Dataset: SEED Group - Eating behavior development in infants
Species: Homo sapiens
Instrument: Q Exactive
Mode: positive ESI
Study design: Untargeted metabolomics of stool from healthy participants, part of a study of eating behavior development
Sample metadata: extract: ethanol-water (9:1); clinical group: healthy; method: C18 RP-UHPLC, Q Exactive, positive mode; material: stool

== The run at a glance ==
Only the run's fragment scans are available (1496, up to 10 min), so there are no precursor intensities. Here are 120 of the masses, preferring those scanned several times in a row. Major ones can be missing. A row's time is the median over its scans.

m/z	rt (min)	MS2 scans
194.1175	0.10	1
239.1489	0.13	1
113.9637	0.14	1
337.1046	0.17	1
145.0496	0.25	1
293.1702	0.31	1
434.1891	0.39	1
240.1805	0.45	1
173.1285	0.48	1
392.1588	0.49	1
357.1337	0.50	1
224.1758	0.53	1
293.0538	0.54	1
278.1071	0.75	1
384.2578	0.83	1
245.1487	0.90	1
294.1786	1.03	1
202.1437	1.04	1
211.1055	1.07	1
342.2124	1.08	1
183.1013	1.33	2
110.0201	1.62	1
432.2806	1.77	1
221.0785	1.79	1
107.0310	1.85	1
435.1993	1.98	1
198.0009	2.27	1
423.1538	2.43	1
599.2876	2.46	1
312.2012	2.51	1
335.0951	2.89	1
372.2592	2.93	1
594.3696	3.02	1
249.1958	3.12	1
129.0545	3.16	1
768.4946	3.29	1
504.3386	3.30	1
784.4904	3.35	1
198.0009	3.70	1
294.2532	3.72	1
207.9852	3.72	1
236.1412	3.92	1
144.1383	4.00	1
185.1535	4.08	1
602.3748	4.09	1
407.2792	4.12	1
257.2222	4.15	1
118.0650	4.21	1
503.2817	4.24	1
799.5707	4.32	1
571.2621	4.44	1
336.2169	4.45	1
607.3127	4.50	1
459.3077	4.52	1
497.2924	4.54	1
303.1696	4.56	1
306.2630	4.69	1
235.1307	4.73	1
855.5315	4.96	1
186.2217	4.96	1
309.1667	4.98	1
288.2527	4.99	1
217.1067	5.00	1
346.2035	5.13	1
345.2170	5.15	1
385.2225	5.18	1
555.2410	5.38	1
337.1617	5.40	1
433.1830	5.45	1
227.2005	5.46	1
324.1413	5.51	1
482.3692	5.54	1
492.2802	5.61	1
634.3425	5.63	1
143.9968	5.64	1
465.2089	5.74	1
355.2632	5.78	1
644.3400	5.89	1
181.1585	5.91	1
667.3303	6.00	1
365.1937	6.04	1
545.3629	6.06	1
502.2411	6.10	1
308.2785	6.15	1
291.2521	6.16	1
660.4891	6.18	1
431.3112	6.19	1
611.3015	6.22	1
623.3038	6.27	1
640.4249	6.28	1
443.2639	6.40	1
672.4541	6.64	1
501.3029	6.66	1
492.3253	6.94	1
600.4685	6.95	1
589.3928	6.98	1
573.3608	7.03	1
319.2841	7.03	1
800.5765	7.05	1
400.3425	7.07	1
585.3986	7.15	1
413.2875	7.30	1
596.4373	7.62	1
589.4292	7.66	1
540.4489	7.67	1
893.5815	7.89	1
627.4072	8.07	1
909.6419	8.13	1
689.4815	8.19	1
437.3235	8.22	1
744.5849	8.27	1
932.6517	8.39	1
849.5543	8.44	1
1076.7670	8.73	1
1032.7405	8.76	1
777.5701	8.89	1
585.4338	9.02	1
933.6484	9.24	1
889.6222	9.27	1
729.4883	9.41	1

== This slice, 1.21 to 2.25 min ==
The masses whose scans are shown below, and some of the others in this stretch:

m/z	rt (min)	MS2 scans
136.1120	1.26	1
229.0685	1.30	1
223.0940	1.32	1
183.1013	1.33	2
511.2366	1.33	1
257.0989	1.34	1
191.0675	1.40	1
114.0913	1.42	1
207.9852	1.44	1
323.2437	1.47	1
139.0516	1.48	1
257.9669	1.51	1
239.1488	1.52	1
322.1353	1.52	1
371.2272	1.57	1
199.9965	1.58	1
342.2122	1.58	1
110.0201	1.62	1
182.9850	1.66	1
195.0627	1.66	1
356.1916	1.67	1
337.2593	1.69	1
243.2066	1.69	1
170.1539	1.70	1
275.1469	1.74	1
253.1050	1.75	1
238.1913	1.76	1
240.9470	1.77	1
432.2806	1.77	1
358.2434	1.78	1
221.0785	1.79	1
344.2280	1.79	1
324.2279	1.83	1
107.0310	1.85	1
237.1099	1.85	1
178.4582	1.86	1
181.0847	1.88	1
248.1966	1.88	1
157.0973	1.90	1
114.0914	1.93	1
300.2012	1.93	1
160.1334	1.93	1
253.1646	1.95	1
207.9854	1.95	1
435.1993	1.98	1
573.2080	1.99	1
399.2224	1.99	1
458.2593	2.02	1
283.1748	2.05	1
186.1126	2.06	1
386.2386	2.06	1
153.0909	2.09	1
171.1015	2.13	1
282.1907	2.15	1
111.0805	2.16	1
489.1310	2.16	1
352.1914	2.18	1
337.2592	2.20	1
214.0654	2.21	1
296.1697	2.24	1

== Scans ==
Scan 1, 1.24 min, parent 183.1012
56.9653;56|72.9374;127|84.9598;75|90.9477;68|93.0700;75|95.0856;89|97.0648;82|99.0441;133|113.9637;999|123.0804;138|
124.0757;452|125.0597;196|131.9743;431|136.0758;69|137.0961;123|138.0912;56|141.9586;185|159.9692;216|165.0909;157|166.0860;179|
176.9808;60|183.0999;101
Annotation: Best ion formula, uncertain: C10H15O3+. Some main peaks are unassigned, so the spectrum may be mixed.

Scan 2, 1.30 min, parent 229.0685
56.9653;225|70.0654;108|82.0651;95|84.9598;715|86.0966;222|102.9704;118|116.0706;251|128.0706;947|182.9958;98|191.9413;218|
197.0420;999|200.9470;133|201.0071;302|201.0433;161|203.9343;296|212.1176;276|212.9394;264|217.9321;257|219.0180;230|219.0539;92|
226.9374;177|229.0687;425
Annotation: Mass differences fit CH4O to 197.0420. Small ions: 82.0651 C5H8N+, 70.0654 C4H8N+.

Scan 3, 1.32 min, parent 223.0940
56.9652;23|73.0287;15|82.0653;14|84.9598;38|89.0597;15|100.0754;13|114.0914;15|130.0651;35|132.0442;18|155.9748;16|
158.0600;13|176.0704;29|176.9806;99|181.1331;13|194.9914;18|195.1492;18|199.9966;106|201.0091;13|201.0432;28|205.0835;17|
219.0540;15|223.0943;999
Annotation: Best ion formula, uncertain: C10H16NaO4+. Another ion of the same compound would help confirm this.

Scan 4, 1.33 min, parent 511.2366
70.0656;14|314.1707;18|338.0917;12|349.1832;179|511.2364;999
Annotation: Likely formula C20H40O13 ([M+Na]+, ion C20H40NaO13+). Estimated probability 0.83. Class: Organooxygen compounds. Another ion of the same compound would help confirm this.
Peak formulas, by exact mass: 511.2364 C20H40NaO13+ precursor; 349.1832 C14H30NaO8+

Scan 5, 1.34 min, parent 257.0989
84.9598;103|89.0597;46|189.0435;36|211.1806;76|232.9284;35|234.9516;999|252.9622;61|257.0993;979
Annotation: Best ion formula, uncertain: C10H18NaO6+. Another ion of the same compound would help confirm this.

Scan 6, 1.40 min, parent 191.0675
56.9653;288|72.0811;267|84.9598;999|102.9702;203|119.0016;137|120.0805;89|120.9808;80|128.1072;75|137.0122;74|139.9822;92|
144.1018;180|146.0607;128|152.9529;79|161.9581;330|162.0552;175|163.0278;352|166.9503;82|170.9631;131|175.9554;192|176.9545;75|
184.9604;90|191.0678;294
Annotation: No annotation.

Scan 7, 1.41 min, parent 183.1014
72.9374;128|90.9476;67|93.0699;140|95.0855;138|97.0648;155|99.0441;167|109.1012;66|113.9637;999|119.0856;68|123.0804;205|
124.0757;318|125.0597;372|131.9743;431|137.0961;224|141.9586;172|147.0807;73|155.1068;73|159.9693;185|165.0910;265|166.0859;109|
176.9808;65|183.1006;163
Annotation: Likely formula C10H14O3 ([M+H]+, ion C10H15O3+). Some main peaks are unassigned, so the spectrum may be mixed.

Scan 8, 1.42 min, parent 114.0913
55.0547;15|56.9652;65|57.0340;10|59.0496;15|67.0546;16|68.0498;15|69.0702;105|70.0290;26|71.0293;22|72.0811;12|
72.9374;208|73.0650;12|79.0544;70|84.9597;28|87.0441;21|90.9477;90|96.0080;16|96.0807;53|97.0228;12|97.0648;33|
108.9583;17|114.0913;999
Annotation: Composition C6H12NO+; not identified further.

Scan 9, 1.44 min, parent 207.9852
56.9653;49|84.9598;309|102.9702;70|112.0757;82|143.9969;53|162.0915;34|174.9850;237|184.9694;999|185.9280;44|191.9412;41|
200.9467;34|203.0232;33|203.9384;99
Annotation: Probably not a sample metabolite as such: calcium adduct ion, CaC6H6N3OS+. Estimated probability 0.63.

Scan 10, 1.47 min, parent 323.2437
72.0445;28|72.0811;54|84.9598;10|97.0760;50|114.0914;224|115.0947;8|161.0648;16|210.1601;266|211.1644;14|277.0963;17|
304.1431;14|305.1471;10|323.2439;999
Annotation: Candidate ion formulas, none certain: C17H31N4O2+ 0.51. If right, neutral C17H30N4O2, [M+H]+. Assuming C17H31N4O2+: peaks explained: 210.1601 C11H20N3O+, 114.0914 C6H12NO+, 97.0760 C5H9N2+, 72.0811 C4H10N+, 72.0445 C3H6NO+.

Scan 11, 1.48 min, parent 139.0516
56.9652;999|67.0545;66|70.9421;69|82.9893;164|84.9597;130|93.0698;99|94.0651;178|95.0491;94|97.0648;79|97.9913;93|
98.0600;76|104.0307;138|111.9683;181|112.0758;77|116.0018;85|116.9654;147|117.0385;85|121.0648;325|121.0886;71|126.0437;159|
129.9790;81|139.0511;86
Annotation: Mass differences fit C4H8 to 82.9893. Small ions: 95.0491 C6H7O+, 67.0545 C5H7+.

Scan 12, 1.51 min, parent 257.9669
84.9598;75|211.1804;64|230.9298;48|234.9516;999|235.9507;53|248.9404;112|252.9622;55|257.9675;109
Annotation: Reads as inorganic or metal-containing ion. Estimated probability 0.80.

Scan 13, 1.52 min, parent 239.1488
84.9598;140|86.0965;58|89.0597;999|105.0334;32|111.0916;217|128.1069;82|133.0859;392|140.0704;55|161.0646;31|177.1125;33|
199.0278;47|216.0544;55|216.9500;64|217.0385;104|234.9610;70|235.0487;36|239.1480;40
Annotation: Likely pentaethylene glycol, OCCOCCOCCOCCOCCO (C10H22O6, [M+H]+). Estimated probability 0.83. Class: Organooxygen compounds.
Ranked candidates for C10H22O6 [M+H]+: 83% pentaethylene glycol, OCCOCCOCCOCCOCCO; 17% not listed
Peak formulas, by exact mass: 239.1480 C10H23O6+ precursor; 89.0597 C4H9O2+ (piece *CCOCCO)

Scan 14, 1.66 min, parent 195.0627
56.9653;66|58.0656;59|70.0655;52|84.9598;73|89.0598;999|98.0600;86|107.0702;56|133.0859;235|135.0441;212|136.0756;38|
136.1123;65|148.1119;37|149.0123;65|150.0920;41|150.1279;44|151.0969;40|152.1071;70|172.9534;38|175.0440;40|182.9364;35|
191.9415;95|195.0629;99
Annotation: Best ion formula, uncertain: C8H12NaO4+. Estimated probability 0.57.
Peak formulas, by exact mass: 195.0629 C8H12NaO4+ precursor; 135.0441 C8H7O2+; 107.0702 C4H11O3+ (C4HNaO lost); 89.0598 C4H9O2+

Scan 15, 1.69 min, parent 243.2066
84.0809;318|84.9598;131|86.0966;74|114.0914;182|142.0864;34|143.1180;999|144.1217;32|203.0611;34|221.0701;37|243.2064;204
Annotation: Best ion formula, uncertain: C13H27N2O2+. Estimated probability 0.59.
Peak formulas, by exact mass: 243.2064 C13H27N2O2+ precursor; 143.1180 C7H15N2O+; 114.0914 C6H12NO+; 86.0966 C5H12N+; 84.0809 C5H10N+

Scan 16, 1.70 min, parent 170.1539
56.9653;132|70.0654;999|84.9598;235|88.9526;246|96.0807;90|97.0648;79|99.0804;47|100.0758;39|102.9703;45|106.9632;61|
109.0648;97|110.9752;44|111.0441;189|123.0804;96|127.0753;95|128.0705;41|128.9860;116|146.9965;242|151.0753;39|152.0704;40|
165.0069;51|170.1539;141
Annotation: Likely formula C10H19NO ([M+H]+, ion C10H20NO+).

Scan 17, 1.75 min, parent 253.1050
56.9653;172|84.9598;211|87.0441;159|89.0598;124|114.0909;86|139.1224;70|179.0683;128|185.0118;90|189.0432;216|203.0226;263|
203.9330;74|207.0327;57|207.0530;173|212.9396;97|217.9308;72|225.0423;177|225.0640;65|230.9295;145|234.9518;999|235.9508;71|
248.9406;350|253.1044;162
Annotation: Best ion formula, uncertain: C11H18NaO5+. Another ion of the same compound would help confirm this. Some main peaks are unassigned, so the spectrum may be mixed.

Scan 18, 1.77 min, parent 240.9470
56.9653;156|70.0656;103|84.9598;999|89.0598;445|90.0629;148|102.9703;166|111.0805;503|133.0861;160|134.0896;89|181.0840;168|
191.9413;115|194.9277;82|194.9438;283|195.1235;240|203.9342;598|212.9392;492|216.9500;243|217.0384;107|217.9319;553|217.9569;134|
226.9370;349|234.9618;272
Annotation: Reads as inorganic or metal-containing ion. Estimated probability 0.80.

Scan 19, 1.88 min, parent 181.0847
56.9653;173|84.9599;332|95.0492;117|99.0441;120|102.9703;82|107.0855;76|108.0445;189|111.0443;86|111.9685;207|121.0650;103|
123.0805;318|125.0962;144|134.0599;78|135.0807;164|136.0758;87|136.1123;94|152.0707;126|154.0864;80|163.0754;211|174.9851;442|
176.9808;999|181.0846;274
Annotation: Mass differences fit H2O to 163.0754. Small ions: 152.0707 C8H10NO2+, 136.0758 C8H10NO+, 135.0807 C9H11O+, 125.0962 C8H13O+, 123.0805 C8H11O+, 121.0650 C8H9O+, 111.0443 C6H7O2+, 108.0445 C6H6NO+, 107.0855 C8H11+, 99.0441 C5H7O2+, 95.0492 C6H7O+.

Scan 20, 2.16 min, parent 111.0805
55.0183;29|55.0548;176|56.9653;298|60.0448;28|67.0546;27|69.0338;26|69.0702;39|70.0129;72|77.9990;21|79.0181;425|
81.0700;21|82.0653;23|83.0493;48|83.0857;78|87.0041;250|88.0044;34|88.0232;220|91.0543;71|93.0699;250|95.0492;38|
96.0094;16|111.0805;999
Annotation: Likely formula C7H10O ([M+H]+, ion C7H11O+).

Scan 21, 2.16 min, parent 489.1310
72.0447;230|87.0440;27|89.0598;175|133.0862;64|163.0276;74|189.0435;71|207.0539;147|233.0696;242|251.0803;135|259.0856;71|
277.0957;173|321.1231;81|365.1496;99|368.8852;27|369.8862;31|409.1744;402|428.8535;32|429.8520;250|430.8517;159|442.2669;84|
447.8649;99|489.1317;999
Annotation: Mass differences fit SO3 to 409.1744. Small ions: 89.0598 C4H9O2+, 87.0440 C4H7O2+, 72.0447 C3H6NO+.

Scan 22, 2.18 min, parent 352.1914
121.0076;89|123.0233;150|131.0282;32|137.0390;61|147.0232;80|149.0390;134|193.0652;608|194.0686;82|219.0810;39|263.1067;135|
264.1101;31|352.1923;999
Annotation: Candidate ion formulas, none certain: C22H26NO3+ 0.68. If right, neutral C22H25NO3, [M+H]+. Assuming C22H26NO3+: fragment formulas: 263.1067 C18H15O2+, 219.0810 C16H11O+, 193.0652 C14H9O+.

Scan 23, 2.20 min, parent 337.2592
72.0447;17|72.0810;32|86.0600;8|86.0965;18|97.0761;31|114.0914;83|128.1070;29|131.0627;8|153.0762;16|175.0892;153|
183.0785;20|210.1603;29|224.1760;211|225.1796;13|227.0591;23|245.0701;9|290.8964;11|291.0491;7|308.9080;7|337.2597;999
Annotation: Best ion formula, uncertain: C18H33N4O2+. Estimated probability 0.51.
Peak formulas, by exact mass: 337.2597 C18H33N4O2+ precursor; 224.1760 C12H22N3O+; 210.1603 C11H20N3O+; 153.0762 C6H9N4O+; 128.1070 C7H14NO+; 114.0914 C6H12NO+; 97.0761 C5H9N2+; 86.0965 C5H12N+; 72.0810 C4H10N+; 72.0447 C3H6NO+

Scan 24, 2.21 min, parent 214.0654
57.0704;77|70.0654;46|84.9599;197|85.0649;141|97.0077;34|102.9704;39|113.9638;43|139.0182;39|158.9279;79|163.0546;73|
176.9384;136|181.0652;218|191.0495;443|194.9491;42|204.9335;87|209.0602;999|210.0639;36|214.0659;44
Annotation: Probably not a sample metabolite as such: calcium adduct ion, CaC10H12N3+. Estimated probability 0.71.

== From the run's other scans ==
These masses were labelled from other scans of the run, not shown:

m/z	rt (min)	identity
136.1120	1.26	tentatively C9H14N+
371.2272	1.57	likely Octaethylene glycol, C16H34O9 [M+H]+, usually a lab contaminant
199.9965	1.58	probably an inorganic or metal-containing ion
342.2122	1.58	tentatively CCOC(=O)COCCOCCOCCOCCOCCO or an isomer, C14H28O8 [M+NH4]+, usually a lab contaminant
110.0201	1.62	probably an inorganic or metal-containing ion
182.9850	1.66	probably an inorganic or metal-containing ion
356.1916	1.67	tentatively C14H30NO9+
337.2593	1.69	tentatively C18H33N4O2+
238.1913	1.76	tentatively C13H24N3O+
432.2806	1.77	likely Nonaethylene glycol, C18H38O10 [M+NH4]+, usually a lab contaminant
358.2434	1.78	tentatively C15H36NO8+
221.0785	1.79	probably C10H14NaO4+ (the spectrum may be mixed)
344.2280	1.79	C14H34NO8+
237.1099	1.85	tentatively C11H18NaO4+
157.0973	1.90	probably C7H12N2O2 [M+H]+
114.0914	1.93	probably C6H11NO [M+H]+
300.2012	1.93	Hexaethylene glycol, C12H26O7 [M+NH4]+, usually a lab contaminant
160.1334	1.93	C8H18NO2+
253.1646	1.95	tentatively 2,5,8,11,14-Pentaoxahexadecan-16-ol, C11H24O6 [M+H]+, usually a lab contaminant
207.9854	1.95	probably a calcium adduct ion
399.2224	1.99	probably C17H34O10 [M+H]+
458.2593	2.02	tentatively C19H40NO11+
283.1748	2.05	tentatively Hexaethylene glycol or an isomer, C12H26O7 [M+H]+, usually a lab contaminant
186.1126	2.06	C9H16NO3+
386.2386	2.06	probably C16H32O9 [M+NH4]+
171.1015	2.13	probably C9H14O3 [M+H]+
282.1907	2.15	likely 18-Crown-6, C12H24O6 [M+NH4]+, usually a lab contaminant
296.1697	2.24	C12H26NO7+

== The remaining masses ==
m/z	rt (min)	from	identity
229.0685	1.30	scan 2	not assigned
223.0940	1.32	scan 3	tentatively C10H16NaO4+
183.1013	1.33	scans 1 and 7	probably C10H14O3 [M+H]+ (the spectrum may be mixed)
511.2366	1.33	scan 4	probably C20H40O13 [M+Na]+
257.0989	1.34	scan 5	tentatively C10H18NaO6+
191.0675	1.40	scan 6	not assigned
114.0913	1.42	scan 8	probably C6H12NO+
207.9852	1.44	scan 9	probably a calcium adduct ion
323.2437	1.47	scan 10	not assigned
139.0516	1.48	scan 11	not assigned
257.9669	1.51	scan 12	probably an inorganic or metal-containing ion
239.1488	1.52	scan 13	likely pentaethylene glycol, C10H22O6 [M+H]+, usually a lab contaminant
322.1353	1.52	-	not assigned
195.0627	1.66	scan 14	tentatively C8H12NaO4+
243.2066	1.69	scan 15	tentatively C13H27N2O2+
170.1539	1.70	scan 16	probably C10H19NO [M+H]+
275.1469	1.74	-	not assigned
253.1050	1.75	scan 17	tentatively C11H18NaO5+ (the spectrum may be mixed)
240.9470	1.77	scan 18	probably an inorganic or metal-containing ion
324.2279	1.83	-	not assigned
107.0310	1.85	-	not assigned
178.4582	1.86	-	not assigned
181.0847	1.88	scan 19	not assigned
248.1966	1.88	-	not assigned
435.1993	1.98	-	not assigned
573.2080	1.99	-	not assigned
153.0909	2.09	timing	probably [M+H-H2O]+ of the molecule that gives 171.1015 (C9H14O3)
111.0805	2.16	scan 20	probably C7H10O [M+H]+
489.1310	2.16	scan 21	not assigned
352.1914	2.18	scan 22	not assigned
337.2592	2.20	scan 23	tentatively C18H33N4O2+
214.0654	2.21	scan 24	probably a calcium adduct ion

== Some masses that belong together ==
- At 2.13 min, 2 masses probably come from one molecule, C9H14O3: 171.1015 [M+H]+ and 153.0909 [M+H-H2O]+.